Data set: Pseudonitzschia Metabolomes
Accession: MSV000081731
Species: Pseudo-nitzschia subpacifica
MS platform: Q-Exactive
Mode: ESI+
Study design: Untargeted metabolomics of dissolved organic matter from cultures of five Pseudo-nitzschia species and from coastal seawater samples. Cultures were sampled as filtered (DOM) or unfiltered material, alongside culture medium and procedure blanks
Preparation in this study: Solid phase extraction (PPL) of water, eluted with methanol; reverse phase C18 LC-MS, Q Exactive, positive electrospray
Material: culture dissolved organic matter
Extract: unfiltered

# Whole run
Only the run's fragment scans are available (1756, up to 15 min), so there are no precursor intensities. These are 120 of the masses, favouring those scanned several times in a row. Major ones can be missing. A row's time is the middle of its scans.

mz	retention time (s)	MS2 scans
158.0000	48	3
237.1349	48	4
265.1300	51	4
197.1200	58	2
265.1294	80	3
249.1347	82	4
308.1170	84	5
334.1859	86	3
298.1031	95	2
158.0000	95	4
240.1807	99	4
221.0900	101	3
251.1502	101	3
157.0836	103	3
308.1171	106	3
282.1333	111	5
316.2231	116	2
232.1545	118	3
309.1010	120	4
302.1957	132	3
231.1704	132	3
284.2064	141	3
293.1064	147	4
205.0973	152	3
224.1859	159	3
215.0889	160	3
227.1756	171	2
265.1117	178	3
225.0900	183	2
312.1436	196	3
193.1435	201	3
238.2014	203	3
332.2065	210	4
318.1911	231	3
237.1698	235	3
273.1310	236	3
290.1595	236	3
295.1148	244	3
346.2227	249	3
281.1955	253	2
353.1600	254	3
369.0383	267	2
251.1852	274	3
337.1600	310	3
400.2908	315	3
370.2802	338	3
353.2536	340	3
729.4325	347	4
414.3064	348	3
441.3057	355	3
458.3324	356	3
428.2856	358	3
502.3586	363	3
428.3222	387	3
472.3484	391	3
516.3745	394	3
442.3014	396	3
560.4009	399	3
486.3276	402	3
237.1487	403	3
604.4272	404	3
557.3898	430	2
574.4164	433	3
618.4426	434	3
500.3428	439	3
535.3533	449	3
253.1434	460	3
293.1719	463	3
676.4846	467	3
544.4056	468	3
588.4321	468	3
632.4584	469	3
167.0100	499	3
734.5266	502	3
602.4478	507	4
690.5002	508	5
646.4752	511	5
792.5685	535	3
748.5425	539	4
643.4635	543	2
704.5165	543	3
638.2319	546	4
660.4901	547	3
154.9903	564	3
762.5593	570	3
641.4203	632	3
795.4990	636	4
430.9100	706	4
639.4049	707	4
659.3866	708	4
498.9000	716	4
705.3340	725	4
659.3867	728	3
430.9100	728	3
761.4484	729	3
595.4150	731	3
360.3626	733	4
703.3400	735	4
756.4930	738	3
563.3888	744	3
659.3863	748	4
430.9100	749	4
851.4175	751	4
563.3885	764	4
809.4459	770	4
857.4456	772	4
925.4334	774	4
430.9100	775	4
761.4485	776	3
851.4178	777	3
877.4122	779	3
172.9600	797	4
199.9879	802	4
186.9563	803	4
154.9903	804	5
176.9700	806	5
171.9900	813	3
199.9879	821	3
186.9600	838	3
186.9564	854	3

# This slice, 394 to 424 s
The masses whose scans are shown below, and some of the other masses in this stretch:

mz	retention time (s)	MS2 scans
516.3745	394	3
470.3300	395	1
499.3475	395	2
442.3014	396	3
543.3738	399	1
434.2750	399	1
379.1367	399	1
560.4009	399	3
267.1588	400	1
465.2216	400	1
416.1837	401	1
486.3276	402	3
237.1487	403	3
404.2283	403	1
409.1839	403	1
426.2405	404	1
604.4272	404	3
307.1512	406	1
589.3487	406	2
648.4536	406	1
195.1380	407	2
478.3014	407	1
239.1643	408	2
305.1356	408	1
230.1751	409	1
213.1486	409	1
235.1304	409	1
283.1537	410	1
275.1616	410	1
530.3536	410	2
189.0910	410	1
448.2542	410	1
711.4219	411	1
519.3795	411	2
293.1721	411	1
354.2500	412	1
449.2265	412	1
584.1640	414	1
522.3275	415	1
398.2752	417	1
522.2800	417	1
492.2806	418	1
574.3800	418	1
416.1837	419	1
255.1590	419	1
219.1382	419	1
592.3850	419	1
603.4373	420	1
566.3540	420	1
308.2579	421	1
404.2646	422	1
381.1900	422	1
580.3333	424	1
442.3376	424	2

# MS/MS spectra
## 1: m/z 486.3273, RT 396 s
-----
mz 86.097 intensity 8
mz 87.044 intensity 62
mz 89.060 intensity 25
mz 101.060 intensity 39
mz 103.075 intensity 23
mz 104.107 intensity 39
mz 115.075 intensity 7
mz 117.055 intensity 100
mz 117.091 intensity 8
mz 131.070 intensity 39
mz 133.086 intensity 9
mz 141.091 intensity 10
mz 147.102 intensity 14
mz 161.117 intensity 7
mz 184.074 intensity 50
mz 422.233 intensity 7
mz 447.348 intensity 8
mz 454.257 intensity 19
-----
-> By mass alone: 161.117 C8H17O3+, 147.102 C7H15O3+, 141.091 C8H13O2+, 133.086 C6H13O3+, 131.070 C6H11O3+, 117.091 C6H13O2+, 117.055 C5H9O3+, 115.075 C6H11O2+, 104.107 C5H14NO+, 103.075 C5H11O2+, 101.060 C5H9O2+, 89.060 C4H9O2+, 87.044 C4H7O2+, 86.097 C5H12N+.

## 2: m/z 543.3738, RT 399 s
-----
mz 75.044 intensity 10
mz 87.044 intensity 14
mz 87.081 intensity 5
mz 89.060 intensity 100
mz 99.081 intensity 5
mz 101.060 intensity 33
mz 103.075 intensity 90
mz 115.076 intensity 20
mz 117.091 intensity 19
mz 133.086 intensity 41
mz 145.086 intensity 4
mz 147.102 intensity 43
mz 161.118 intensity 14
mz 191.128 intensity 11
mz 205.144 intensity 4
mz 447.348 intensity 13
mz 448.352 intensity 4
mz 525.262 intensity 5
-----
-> C26H55O11+; most likely C26H54O11 as [M+H]+. No structure assigned. Confidence 0.89. Likely class: Organooxygen compounds.
Annotated peaks:
  m/z 75.044 C3H7O2+
  m/z 87.044 C4H7O2+
  m/z 87.081 C5H11O+
  m/z 89.060 C4H9O2+
  m/z 99.081 C6H11O+
  m/z 101.060 C5H9O2+
  m/z 103.075 C5H11O2+
  m/z 115.076 C6H11O2+
  m/z 117.091 C6H13O2+
  m/z 133.086 C6H13O3+
  m/z 145.086 C7H13O3+
  m/z 147.102 C7H15O3+
  m/z 161.118 C8H17O3+
  m/z 191.128 C9H19O4+
  m/z 205.144 C10H21O4+

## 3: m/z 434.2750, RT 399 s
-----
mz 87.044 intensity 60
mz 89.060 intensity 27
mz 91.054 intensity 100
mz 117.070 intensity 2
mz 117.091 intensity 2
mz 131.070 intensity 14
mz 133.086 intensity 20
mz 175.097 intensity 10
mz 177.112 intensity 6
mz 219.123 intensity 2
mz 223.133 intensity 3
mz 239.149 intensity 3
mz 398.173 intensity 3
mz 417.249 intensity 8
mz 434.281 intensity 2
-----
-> Likely OCCOCCOCCOCCOCCOCCOCCOCc1ccccc1 (C21H36O8, [M+NH4]+). Confidence 0.74. Likely class: Benzene and substituted derivatives.
Annotated peaks:
  m/z 87.044 C4H7O2+
  m/z 89.060 C4H9O2+ (*CCOCCO)
  m/z 91.054 C7H7+ benzyl/tropylium
  m/z 131.070 C6H11O3+
  m/z 133.086 C6H13O3+ (*CCOCCOCCO)
  m/z 175.097 C8H15O4+
  m/z 177.112 C8H17O4+ (*CCOCCOCCOCCO)
  m/z 417.249 C21H37O8+ (NH3 lost)
Chance of each structure for C21H36O8 [M+NH4]+:
  OCCOCCOCCOCCOCCOCCOCCOCc1ccccc1 0.74
  something else 0.26

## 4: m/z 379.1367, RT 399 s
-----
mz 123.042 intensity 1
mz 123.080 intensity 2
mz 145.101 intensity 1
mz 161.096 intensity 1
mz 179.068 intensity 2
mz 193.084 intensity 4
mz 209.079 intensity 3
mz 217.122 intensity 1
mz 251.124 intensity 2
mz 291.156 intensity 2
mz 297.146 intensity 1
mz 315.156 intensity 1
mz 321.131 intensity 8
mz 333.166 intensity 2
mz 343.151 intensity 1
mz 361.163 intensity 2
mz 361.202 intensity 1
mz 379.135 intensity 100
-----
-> Candidate ion formulas, none certain: C17H24NaO8+ 0.11. By mass alone: 145.101 C11H13+, 123.080 C8H11O+.

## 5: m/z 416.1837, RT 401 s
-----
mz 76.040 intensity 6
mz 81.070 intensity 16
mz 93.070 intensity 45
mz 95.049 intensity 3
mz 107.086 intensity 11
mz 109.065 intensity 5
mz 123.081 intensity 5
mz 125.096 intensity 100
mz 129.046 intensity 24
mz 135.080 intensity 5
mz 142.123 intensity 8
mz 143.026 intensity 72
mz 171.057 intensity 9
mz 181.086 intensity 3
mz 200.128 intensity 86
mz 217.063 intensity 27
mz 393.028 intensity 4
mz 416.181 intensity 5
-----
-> Candidate ion formulas, none certain: C19H31NO7P+ 0.22. By mass alone: 142.123 C8H16NO+, 125.096 C8H13O+, 109.065 C7H9O+, 107.086 C8H11+, 93.070 C7H9+, 81.070 C6H9+, 76.040 C2H6NO2+.

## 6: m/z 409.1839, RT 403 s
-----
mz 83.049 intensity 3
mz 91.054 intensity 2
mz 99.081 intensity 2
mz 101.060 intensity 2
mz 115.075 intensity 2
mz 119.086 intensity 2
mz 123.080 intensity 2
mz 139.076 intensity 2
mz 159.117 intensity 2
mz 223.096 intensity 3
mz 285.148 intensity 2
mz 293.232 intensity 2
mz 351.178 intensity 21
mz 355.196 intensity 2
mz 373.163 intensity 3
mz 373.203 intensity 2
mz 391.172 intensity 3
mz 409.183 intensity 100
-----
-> Tentative composition C19H30NaO8+. A better scan would help confirm this. Confidence 0.70.
Annotated peaks:
  m/z 83.049 C5H7O+
  m/z 91.054 C7H7+
  m/z 99.081 C6H11O+
  m/z 101.060 C5H9O2+
  m/z 115.075 C6H11O2+
  m/z 119.086 C9H11+
  m/z 123.080 C8H11O+
  m/z 139.076 C8H11O2+
  m/z 159.117 C12H15+
  m/z 223.096 C12H15O4+
  m/z 351.178 C17H28NaO6+ (C2H2O2 lost)
  m/z 391.172 C19H28NaO7+ (H2O lost)
  m/z 409.183 C19H30NaO8+ (precursor)

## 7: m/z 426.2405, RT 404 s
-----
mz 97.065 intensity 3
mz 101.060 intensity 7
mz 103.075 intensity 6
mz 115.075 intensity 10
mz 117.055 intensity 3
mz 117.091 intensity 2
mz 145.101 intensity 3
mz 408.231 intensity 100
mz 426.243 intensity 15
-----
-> Candidate ion formulas, none certain: C22H37NO5P+ 0.69; C23H37ClNO4+ 0.17; C27H33NNaO2+ 0.09. Top candidate: [M+H]+ of C22H36NO5P. Assuming C22H37NO5P+: assigned product ions: 408.231 C22H35NO4P+, 115.075 C6H11O2+, 103.075 C5H11O2+, 101.060 C5H9O2+. Mass differences fit H2O to 408.231.

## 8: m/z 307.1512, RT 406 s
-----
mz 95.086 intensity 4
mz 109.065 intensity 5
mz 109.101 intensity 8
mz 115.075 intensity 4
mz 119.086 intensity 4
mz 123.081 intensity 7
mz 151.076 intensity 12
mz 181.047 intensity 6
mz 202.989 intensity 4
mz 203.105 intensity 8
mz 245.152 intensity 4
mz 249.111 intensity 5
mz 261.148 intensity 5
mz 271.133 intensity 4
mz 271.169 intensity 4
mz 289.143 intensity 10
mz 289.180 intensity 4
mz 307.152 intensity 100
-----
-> C15H24NaO5+; most likely C15H24O5 as [M+Na]+. No structure assigned. A better scan would help confirm this. Confidence 0.91.
Annotated peaks:
  m/z 95.086 C7H11+
  m/z 109.065 C7H9O+
  m/z 109.101 C8H13+
  m/z 115.075 C6H11O2+
  m/z 119.086 C9H11+
  m/z 123.081 C8H11O+
  m/z 151.076 C9H11O2+
  m/z 181.047 C7H10NaO4+
  m/z 203.105 C11H16NaO2+
  m/z 245.152 C14H22NaO2+ (CH2O3 lost)
  m/z 249.111 C12H18NaO4+ (C3H6O lost)
  m/z 307.152 C15H24NaO5+ (precursor)

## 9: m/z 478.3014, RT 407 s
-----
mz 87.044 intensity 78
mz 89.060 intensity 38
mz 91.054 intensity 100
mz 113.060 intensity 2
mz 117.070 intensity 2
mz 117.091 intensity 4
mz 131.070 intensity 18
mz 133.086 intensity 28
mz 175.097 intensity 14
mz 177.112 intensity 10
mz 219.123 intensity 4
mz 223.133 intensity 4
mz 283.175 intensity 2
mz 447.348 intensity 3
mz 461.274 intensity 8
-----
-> Tentatively OCCOCCOCCOCCOCCOCCOCCOCCOCc1ccccc1 (C23H40O9, [M+NH4]+). Confidence 0.63. Likely class: Benzene and substituted derivatives.
Annotated peaks:
  m/z 87.044 C4H7O2+
  m/z 89.060 C4H9O2+
  m/z 91.054 C7H7+
  m/z 131.070 C6H11O3+
  m/z 133.086 C6H13O3+
  m/z 175.097 C8H15O4+
  m/z 177.112 C8H17O4+
  m/z 223.133 C13H19O3+
  m/z 461.274 C23H41O9+ (NH3 lost)
Chance of each structure for C23H40O9 [M+NH4]+:
  OCCOCCOCCOCCOCCOCCOCCOCCOCc1ccccc1 0.63
  OCCOCCOCCOCCOCCOCCOCCOCC(O)Cc1ccccc1 0.03
  something else 0.34

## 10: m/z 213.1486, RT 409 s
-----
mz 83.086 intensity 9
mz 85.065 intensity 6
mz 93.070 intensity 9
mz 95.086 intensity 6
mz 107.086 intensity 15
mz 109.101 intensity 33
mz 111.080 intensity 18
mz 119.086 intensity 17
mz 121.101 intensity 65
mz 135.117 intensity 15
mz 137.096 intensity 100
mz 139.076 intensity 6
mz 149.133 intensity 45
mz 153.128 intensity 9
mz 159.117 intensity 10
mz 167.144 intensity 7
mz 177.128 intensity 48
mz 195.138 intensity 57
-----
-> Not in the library, but it fragments like Loliolide (CC1(C)CC(O)CC2(C)OC(=O)C=C12) offset by +16.0313 = +CH4. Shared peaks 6, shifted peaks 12. So [M+H]+ of C12H20O3. The formula is firmer than the structure.
Annotated peaks:
  m/z 93.070 C7H9+
  m/z 95.086 C7H11+
  m/z 107.086 C8H11+
  m/z 109.101 C8H13+
  m/z 111.080 C7H11O+
  m/z 119.086 C9H11+
  m/z 121.101 C9H13+ (C3H8O3 lost)
  m/z 135.117 C10H15+ (C2H6O3 lost)
  m/z 137.096 C9H13O+ (C3H8O2 lost)
  m/z 139.076 C8H11O2+ (C4H10O lost)
  m/z 149.133 C11H17+ (CH2O2 + H2O lost)
  m/z 153.128 C10H17O+ (C2H4O2 lost)
  m/z 159.117 C12H15+ (3 H2O lost)
  m/z 167.144 C11H19O+ (CH2O2 lost)
  m/z 177.128 C12H17O+ (2 H2O lost)
  m/z 195.138 C12H19O2+ (H2O lost)

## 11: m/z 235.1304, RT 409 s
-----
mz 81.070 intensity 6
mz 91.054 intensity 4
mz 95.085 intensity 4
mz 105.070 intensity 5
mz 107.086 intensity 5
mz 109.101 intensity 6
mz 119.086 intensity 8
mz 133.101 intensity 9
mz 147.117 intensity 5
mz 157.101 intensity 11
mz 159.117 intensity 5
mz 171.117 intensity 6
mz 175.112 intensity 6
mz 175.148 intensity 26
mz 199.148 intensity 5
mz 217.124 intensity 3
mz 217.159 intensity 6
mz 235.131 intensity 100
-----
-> Appears at about the same time as scan 10, and the two masses fit one molecule, C12H20O3, as [M+H]+ there and [M+Na]+ here. So this ion is probably C12H20NaO3+.
Annotated peaks:
  m/z 81.070 C6H9+
  m/z 91.054 C7H7+
  m/z 95.085 C7H11+
  m/z 105.070 C8H9+
  m/z 107.086 C8H11+
  m/z 109.101 C8H13+
  m/z 119.086 C9H11+
  m/z 133.101 C10H13+
  m/z 147.117 C11H15+
  m/z 157.101 C12H13+
  m/z 159.117 C12H15+
  m/z 175.112 C12H15O+
  m/z 235.131 C12H20NaO3+ (precursor)

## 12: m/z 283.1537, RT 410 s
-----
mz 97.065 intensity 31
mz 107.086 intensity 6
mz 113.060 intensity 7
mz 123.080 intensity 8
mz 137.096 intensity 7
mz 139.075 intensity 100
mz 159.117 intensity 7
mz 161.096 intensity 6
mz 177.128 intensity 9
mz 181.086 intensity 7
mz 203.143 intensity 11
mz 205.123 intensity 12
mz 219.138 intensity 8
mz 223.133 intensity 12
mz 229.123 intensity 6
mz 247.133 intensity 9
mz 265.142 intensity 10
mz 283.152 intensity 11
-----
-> The ion is C15H23O5+. Confidence 1.00.
Annotated peaks:
  m/z 97.065 C6H9O+
  m/z 107.086 C8H11+
  m/z 113.060 C6H9O2+
  m/z 123.080 C8H11O+
  m/z 137.096 C9H13O+
  m/z 139.075 C8H11O2+
  m/z 159.117 C12H15+
  m/z 161.096 C11H13O+
  m/z 177.128 C12H17O+
  m/z 181.086 C10H13O3+
  m/z 203.143 C14H19O+ (CH4O4 lost)
  m/z 205.123 C13H17O2+ (C2H6O3 lost)
  m/z 219.138 C14H19O2+ (CH2O2 + H2O lost)
  m/z 223.133 C13H19O3+ (C2H4O2 lost)
  m/z 229.123 C15H17O2+ (3 H2O lost)
  m/z 247.133 C15H19O3+ (2 H2O lost)
  m/z 283.152 C15H23O5+ (precursor)

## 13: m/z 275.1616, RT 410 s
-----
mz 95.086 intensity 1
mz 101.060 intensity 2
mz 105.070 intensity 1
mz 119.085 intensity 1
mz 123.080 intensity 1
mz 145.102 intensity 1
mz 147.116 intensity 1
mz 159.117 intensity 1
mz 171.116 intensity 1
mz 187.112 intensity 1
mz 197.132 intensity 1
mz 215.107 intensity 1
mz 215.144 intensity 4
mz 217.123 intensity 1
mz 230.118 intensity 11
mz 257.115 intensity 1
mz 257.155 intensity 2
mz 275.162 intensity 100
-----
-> Tentative composition C15H24NaO3+. A better scan would help confirm this.

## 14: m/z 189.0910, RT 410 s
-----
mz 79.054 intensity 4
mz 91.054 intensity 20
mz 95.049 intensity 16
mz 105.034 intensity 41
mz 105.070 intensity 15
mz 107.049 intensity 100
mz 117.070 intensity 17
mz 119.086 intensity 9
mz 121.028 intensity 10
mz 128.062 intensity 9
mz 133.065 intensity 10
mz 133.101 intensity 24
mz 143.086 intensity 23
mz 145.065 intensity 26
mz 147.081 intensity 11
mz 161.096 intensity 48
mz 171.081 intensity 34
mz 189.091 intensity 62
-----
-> The ion is C12H13O2+. Confidence 1.00.
Annotated peaks:
  m/z 79.054 C6H7+
  m/z 91.054 C7H7+ (C5H6O2 lost)
  m/z 95.049 C6H7O+ (C6H6O lost)
  m/z 105.034 C7H5O+ (C5H8O lost)
  m/z 105.070 C8H9+ (C4H4O2 lost)
  m/z 107.049 C7H7O+ (C5H6O lost)
  m/z 117.070 C9H9+ (C3H4O2 lost)
  m/z 119.086 C9H11+ (C3H2O2 lost)
  m/z 121.028 C7H5O2+ (C5H8 lost)
  m/z 133.065 C9H9O+ (C3H4O lost)
  m/z 133.101 C10H13+ (C2O2 lost)
  m/z 143.086 C11H11+ (CH2O2 lost)
  m/z 145.065 C10H9O+ (C2H4O lost)
  m/z 147.081 C10H11O+ (C2H2O lost)
  m/z 161.096 C11H13O+ (CO lost)
  m/z 171.081 C12H11O+ (H2O lost)
  m/z 189.091 C12H13O2+ (precursor)

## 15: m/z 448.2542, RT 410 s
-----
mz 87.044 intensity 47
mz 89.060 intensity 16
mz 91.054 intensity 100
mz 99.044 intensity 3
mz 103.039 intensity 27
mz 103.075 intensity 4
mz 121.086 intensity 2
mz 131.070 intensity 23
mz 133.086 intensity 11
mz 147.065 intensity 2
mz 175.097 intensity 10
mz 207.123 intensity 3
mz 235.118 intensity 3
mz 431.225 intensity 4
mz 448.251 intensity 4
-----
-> C21H38NO9+; most likely C21H34O9 as [M+NH4]+. No structure assigned. Confidence 0.84. Likely class: Benzene and substituted derivatives.
Annotated peaks:
  m/z 87.044 C4H7O2+
  m/z 89.060 C4H9O2+
  m/z 91.054 C7H7+
  m/z 103.039 C4H7O3+
  m/z 131.070 C6H11O3+
  m/z 133.086 C6H13O3+
  m/z 175.097 C8H15O4+
  m/z 448.251 C21H38NO9+ (precursor)
Chance of each structure for C21H34O9 [M+NH4]+:
  O=C(O)COCCOCCOCCOCCOCCOCCOCc1ccccc1 0.29
  O=C(COCCOCCOCCOCCOCCOCCO)OCc1ccccc1 (in silico) 0.09
  something else 0.62

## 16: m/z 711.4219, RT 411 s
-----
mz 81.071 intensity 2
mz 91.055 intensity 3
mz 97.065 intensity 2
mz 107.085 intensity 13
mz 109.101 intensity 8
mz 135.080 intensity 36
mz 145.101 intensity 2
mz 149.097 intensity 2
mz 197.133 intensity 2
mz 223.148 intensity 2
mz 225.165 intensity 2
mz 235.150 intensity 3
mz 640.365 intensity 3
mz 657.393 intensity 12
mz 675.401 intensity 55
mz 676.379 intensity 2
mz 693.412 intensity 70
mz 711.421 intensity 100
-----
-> Tentative composition C40H59N2O9+. Confidence 0.58.
Annotated peaks:
  m/z 91.055 C7H7+
  m/z 107.085 C8H11+
  m/z 109.101 C8H13+
  m/z 135.080 C9H11O+
  m/z 675.401 C40H55N2O7+ (2 H2O lost)
  m/z 693.412 C40H57N2O8+ (H2O lost)
  m/z 711.421 C40H59N2O9+ (precursor)

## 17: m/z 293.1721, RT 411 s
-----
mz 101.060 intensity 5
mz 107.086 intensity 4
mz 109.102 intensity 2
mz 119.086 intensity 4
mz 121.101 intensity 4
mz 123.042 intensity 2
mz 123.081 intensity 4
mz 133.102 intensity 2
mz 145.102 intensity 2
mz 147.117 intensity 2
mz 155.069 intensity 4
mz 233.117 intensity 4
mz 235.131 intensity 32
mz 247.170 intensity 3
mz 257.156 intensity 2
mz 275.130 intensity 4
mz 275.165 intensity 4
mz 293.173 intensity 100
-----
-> Tentative composition C15H26NaO4+. Confidence 0.65.
Annotated peaks:
  m/z 101.060 C5H9O2+
  m/z 107.086 C8H11+
  m/z 109.102 C8H13+
  m/z 119.086 C9H11+
  m/z 121.101 C9H13+
  m/z 123.042 C5H8NaO2+
  m/z 123.081 C8H11O+
  m/z 133.102 C10H13+
  m/z 145.102 C11H13+
  m/z 147.117 C11H15+
  m/z 155.069 C6H12NaO3+
  m/z 235.131 C12H20NaO3+ (C3H6O lost)
  m/z 293.173 C15H26NaO4+ (precursor)

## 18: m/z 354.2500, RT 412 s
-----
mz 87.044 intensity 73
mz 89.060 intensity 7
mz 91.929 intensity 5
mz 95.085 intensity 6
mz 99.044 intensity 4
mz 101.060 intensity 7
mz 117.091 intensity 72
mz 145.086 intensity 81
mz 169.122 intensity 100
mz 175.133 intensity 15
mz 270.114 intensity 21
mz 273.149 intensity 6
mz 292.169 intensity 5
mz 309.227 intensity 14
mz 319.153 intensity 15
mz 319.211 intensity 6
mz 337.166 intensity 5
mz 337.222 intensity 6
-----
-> By mass alone: 145.086 C7H13O3+, 117.091 C6H13O2+, 101.060 C5H9O2+, 95.085 C7H11+, 89.060 C4H9O2+, 87.044 C4H7O2+.

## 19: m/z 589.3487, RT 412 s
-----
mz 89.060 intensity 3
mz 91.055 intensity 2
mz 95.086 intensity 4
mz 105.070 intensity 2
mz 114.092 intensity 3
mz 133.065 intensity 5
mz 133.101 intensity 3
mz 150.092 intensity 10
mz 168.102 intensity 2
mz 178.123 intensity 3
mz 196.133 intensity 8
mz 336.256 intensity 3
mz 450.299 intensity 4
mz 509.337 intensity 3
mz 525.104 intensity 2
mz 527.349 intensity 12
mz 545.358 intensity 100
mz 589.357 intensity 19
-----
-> Tentative composition C32H49N2O8+. Confidence 0.79.
Annotated peaks:
  m/z 133.065 C9H9O+
  m/z 150.092 C9H12NO+
  m/z 196.133 C11H18NO2+
  m/z 527.349 C31H47N2O5+ (CH2O3 lost)
  m/z 545.358 C31H49N2O6+ (CO2 lost)

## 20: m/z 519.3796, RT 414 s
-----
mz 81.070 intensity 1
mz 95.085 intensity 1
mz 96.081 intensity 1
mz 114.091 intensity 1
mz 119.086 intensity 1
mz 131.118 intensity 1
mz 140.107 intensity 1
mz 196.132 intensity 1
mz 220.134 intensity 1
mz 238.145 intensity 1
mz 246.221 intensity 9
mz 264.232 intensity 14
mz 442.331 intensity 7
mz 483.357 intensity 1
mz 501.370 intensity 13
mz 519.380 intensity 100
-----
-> The ion is C30H51N2O5+. Confidence 1.00.
Annotated peaks:
  m/z 81.070 C6H9+
  m/z 114.091 C6H12NO+
  m/z 119.086 C9H11+
  m/z 131.118 C6H15N2O+
  m/z 140.107 C8H14NO+
  m/z 220.134 C13H18NO2+
  m/z 238.145 C13H20NO3+
  m/z 246.221 C17H28N+
  m/z 264.232 C17H30NO+
  m/z 442.331 C28H44NO3+ (C2H7NO2 lost)
  m/z 483.357 C30H47N2O3+ (2 H2O lost)
  m/z 501.370 C30H49N2O4+ (H2O lost)
  m/z 519.380 C30H51N2O5+ (precursor)

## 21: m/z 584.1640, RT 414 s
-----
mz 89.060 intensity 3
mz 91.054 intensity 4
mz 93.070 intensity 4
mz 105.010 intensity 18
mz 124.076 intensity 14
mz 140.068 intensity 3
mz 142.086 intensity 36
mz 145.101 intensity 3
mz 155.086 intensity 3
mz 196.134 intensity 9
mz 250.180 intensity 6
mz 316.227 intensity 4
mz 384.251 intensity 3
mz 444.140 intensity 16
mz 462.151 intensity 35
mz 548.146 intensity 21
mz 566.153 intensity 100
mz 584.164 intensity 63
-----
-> Mass differences fit H2O to 566.153. By mass alone: 142.086 C7H12NO2+, 124.076 C7H10NO+.

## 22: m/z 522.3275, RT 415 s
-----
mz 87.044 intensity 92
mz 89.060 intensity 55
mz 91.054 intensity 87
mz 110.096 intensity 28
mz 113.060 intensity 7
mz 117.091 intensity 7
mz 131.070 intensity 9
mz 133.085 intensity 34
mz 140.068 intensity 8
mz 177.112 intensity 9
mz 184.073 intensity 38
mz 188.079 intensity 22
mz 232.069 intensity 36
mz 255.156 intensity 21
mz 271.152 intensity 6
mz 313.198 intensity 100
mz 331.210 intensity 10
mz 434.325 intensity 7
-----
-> By mass alone: 131.070 C6H11O3+, 117.091 C6H13O2+, 110.096 C7H12N+, 91.054 C7H7+, 89.060 C4H9O2+, 87.044 C4H7O2+.

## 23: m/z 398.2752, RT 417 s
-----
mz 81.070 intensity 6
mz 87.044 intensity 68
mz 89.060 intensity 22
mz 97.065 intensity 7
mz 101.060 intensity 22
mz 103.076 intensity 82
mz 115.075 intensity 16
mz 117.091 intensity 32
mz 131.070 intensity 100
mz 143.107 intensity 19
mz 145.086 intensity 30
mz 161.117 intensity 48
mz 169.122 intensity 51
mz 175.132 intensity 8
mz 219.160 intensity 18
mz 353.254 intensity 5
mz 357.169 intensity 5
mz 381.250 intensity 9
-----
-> C18H40NO8+; most likely C18H36O8 as [M+NH4]+. No structure assigned. Confidence 0.92.
Annotated peaks:
  m/z 81.070 C6H9+
  m/z 87.044 C4H7O2+
  m/z 89.060 C4H9O2+
  m/z 97.065 C6H9O+
  m/z 101.060 C5H9O2+
  m/z 103.076 C5H11O2+
  m/z 115.075 C6H11O2+
  m/z 117.091 C6H13O2+
  m/z 131.070 C6H11O3+
  m/z 143.107 C8H15O2+
  m/z 145.086 C7H13O3+
  m/z 161.117 C8H17O3+
  m/z 169.122 C10H17O2+
  m/z 175.132 C9H19O3+
  m/z 219.160 C11H23O4+
  m/z 353.254 C17H37O7+ (CH3NO lost)
  m/z 381.250 C18H37O8+ (NH3 lost)

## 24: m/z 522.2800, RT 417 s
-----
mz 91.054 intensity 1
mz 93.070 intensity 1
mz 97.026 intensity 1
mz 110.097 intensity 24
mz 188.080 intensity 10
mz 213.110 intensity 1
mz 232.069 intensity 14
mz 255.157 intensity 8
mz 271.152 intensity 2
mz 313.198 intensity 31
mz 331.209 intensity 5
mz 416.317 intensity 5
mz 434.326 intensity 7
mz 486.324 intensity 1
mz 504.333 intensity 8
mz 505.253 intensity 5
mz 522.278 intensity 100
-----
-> Candidate ion formulas, none certain: C24H41N3NaO8+ 0.09. Mass differences fit NH3 to 505.253. By mass alone: 110.097 C7H12N+.

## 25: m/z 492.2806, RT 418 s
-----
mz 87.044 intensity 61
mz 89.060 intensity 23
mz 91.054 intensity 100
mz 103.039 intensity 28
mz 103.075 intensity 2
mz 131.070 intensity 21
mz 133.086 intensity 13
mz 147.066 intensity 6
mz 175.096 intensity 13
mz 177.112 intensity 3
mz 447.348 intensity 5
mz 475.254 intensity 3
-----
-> C23H42NO10+; most likely C23H38O10 as [M+NH4]+. No structure assigned. Confidence 0.95. Likely class: Benzene and substituted derivatives.
Annotated peaks:
  m/z 87.044 C4H7O2+
  m/z 89.060 C4H9O2+
  m/z 91.054 C7H7+
  m/z 103.039 C4H7O3+
  m/z 131.070 C6H11O3+
  m/z 133.086 C6H13O3+
  m/z 147.066 C6H11O4+
  m/z 175.096 C8H15O4+
Chance of each structure for C23H38O10 [M+NH4]+:
  O=C(O)COCCOCCOCCOCCOCCOCCOCCOCc1ccccc1 0.18
  O=C(COCCOCCOCCOCCOCCOCCOCCO)OCc1ccccc1 (in silico) 0.15
  something else 0.67

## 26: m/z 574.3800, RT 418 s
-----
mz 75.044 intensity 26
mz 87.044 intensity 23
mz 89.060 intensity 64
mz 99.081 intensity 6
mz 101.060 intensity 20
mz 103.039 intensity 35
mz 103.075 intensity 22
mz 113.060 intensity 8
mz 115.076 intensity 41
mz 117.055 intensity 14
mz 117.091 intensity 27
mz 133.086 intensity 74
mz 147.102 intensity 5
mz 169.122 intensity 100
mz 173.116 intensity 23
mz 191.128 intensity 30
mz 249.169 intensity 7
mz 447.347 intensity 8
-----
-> Tentative composition C26H56NO12+. Confidence 0.60.
Annotated peaks:
  m/z 75.044 C3H7O2+
  m/z 87.044 C4H7O2+
  m/z 89.060 C4H9O2+
  m/z 99.081 C6H11O+
  m/z 101.060 C5H9O2+
  m/z 103.039 C4H7O3+
  m/z 103.075 C5H11O2+
  m/z 113.060 C6H9O2+
  m/z 115.076 C6H11O2+
  m/z 117.055 C5H9O3+
  m/z 117.091 C6H13O2+
  m/z 133.086 C6H13O3+
  m/z 147.102 C7H15O3+
  m/z 169.122 C10H17O2+
  m/z 173.116 C9H17O3+
  m/z 191.128 C9H19O4+
  m/z 249.169 C12H25O5+

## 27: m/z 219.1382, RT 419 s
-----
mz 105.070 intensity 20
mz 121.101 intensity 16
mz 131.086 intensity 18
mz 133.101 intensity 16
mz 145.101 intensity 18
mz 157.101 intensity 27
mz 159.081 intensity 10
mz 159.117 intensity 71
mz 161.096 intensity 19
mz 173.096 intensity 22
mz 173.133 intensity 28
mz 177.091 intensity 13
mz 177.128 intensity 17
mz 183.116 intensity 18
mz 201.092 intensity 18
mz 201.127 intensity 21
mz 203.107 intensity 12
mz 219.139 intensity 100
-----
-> The ion is C14H19O2+. Confidence 1.00.
Annotated peaks:
  m/z 105.070 C8H9+
  m/z 121.101 C9H13+ (C5H6O2 lost)
  m/z 131.086 C10H11+ (C4H8O2 lost)
  m/z 133.101 C10H13+ (C4H6O2 lost)
  m/z 145.101 C11H13+ (C3H6O2 lost)
  m/z 157.101 C12H13+ (C2H6O2 lost)
  m/z 159.081 C11H11O+ (C3H8O lost)
  m/z 159.117 C12H15+ (C2H4O2 lost)
  m/z 161.096 C11H13O+ (C3H6O lost)
  m/z 173.096 C12H13O+ (C2H6O lost)
  m/z 173.133 C13H17+ (CH2O2 lost)
  m/z 177.091 C11H13O2+ (C3H6 lost)
  m/z 177.128 C12H17O+ (C2H2O lost)
  m/z 183.116 C14H15+ (2 H2O lost)
  m/z 201.127 C14H17O+ (H2O lost)
  m/z 203.107 C13H15O2+ (CH4 lost)
  m/z 219.139 C14H19O2+ (precursor)

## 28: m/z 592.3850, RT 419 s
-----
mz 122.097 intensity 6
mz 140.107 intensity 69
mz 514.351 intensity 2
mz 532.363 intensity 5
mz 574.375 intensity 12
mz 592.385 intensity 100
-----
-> The ion is C33H54NO8+. Confidence 0.91.
Annotated peaks:
  m/z 122.097 C8H12N+
  m/z 140.107 C8H14NO+
  m/z 532.363 C31H50NO6+ (C2H4O2 lost)
  m/z 574.375 C33H52NO7+ (H2O lost)
  m/z 592.385 C33H54NO8+ (precursor)

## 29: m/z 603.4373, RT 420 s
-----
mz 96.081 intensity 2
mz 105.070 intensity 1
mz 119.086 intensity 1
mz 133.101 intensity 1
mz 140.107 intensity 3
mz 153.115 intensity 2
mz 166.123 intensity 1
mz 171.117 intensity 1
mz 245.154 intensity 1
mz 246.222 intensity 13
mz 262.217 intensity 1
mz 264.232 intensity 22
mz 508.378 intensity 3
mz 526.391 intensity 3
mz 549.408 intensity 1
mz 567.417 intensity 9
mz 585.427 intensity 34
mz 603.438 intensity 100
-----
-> The ion is C35H59N2O6+. Confidence 0.98.
Annotated peaks:
  m/z 96.081 C6H10N+
  m/z 140.107 C8H14NO+
  m/z 246.222 C17H28N+
  m/z 264.232 C17H30NO+
  m/z 508.378 C33H50NO3+
  m/z 526.391 C33H52NO4+ (C2H7NO2 lost)
  m/z 567.417 C35H55N2O4+ (2 H2O lost)
  m/z 585.427 C35H57N2O5+ (H2O lost)
  m/z 603.438 C35H59N2O6+ (precursor)

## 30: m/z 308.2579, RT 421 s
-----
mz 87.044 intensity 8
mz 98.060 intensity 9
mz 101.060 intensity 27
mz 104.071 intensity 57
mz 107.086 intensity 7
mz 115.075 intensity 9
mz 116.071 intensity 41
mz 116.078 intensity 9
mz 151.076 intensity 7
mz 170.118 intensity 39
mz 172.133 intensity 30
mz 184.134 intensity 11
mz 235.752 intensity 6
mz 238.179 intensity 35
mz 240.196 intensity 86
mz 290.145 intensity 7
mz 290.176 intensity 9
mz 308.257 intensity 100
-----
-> The ion is C19H34NO2+. Confidence 1.00.
Annotated peaks:
  m/z 87.044 C4H7O2+
  m/z 98.060 C5H8NO+
  m/z 101.060 C5H9O2+
  m/z 104.071 C4H10NO2+
  m/z 107.086 C8H11+
  m/z 115.075 C6H11O2+
  m/z 116.071 C5H10NO2+
  m/z 151.076 C9H11O2+
  m/z 170.118 C9H16NO2+
  m/z 172.133 C9H18NO2+
  m/z 184.134 C10H18NO2+
  m/z 240.196 C14H26NO2+ (C5H8 lost)
  m/z 308.257 C19H34NO2+ (precursor)

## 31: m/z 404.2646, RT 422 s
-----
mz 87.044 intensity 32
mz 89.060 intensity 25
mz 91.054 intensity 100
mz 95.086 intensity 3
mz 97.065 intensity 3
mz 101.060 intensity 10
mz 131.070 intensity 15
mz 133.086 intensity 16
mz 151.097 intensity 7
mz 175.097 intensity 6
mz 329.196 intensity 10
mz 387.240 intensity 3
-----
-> C20H38NO7+; most likely C20H34O7 as [M+NH4]+. No structure assigned. Confidence 0.98. Likely class: Benzene and substituted derivatives.
Annotated peaks:
  m/z 87.044 C4H7O2+
  m/z 89.060 C4H9O2+
  m/z 91.054 C7H7+
  m/z 101.060 C5H9O2+
  m/z 131.070 C6H11O3+
  m/z 133.086 C6H13O3+
  m/z 151.097 C6H15O4+
  m/z 175.097 C8H15O4+
  m/z 329.196 C17H29O6+ (C3H9NO lost)

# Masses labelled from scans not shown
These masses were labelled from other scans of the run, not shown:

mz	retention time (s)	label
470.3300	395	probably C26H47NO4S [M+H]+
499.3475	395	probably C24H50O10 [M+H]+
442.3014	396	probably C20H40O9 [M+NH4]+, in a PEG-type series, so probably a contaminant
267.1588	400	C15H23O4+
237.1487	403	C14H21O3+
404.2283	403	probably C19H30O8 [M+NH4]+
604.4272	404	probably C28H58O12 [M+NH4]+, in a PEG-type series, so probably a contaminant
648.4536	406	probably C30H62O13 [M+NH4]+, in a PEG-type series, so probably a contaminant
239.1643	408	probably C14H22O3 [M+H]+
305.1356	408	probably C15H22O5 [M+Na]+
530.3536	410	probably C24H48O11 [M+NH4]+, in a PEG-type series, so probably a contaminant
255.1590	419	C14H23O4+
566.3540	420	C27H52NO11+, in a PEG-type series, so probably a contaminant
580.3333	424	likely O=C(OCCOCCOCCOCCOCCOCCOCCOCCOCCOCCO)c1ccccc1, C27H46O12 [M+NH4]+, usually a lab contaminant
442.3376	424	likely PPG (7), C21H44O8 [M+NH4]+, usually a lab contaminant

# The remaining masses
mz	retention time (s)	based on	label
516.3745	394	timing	probably [M+NH4]+ of the molecule that gives 499.3475 (C24H50O10)
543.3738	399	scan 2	probably C26H54O11 [M+H]+
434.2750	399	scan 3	likely OCCOCCOCCOCCOCCOCCOCCOCc1ccccc1, C21H36O8 [M+NH4]+, usually a lab contaminant
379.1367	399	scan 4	unassigned
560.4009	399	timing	probably [M+NH4]+ of the molecule that gives 543.3738 (C26H54O11)
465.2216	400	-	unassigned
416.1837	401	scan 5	unassigned
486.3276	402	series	likely a PEG-type polymer or detergent, in a series 44.026 Da apart in neutral mass
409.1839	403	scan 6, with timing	probably [M+Na]+ of the molecule that gives 404.2283 (C19H30O8)
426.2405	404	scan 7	unassigned
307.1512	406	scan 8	probably C15H24O5 [M+Na]+
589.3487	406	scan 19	tentatively C32H49N2O8+
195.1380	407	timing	probably [M+H-H2O]+ of the molecule that gives 213.1486 (C12H20O3)
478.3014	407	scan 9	tentatively OCCOCCOCCOCCOCCOCCOCCOCCOCc1ccccc1, C23H40O9 [M+NH4]+, usually a lab contaminant
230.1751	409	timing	probably [M+NH4]+ of the molecule that gives 213.1486 (C12H20O3)
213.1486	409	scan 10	probably C12H20O3 [M+H]+
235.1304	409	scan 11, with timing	probably [M+Na]+ of the molecule that gives 213.1486 (C12H20O3)
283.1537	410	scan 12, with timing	probably [M+H]+ of the molecule that gives 305.1356 (C15H22O5)
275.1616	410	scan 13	tentatively C15H24NaO3+
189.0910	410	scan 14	C12H13O2+
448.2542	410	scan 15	probably C21H34O9 [M+NH4]+
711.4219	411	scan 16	tentatively C40H59N2O9+
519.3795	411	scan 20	C30H51N2O5+
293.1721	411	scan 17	tentatively C15H26NaO4+
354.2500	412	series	likely a PEG-type polymer or detergent, in a series 44.026 Da apart in neutral mass
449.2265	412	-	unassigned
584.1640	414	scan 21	unassigned
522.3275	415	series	likely a PEG-type polymer or detergent, in a series 44.026 Da apart in neutral mass
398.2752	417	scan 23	probably C18H36O8 [M+NH4]+, in a PEG-type series, so probably a contaminant
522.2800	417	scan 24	unassigned
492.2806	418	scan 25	probably C23H38O10 [M+NH4]+
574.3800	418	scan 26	tentatively C26H56NO12+, in a PEG-type series, so probably a contaminant
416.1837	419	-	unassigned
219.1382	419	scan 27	C14H19O2+
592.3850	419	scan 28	C33H54NO8+
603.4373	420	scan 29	C35H59N2O6+
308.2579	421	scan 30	C19H34NO2+
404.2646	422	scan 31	probably C20H34O7 [M+NH4]+
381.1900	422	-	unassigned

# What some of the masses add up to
- At 395 s, 2 masses probably come from one molecule, C24H50O10: 499.3475 [M+H]+ and 516.3745 [M+NH4]+.
- At 399 s, 2 masses probably come from one molecule, C26H54O11: 543.3738 [M+H]+ and 560.4009 [M+NH4]+.
- At 403 s, 2 masses probably come from one molecule, C19H30O8: 404.2283 [M+NH4]+ and 409.1839 [M+Na]+.
- At 408 s, 2 masses probably come from one molecule, C15H22O5: 305.1356 [M+Na]+ and 283.1537 [M+H]+.
- At 409 s, 4 masses probably come from one molecule, C12H20O3: 213.1486 [M+H]+, 235.1304 [M+Na]+, 230.1751 [M+NH4]+ and 195.1380 [M+H-H2O]+.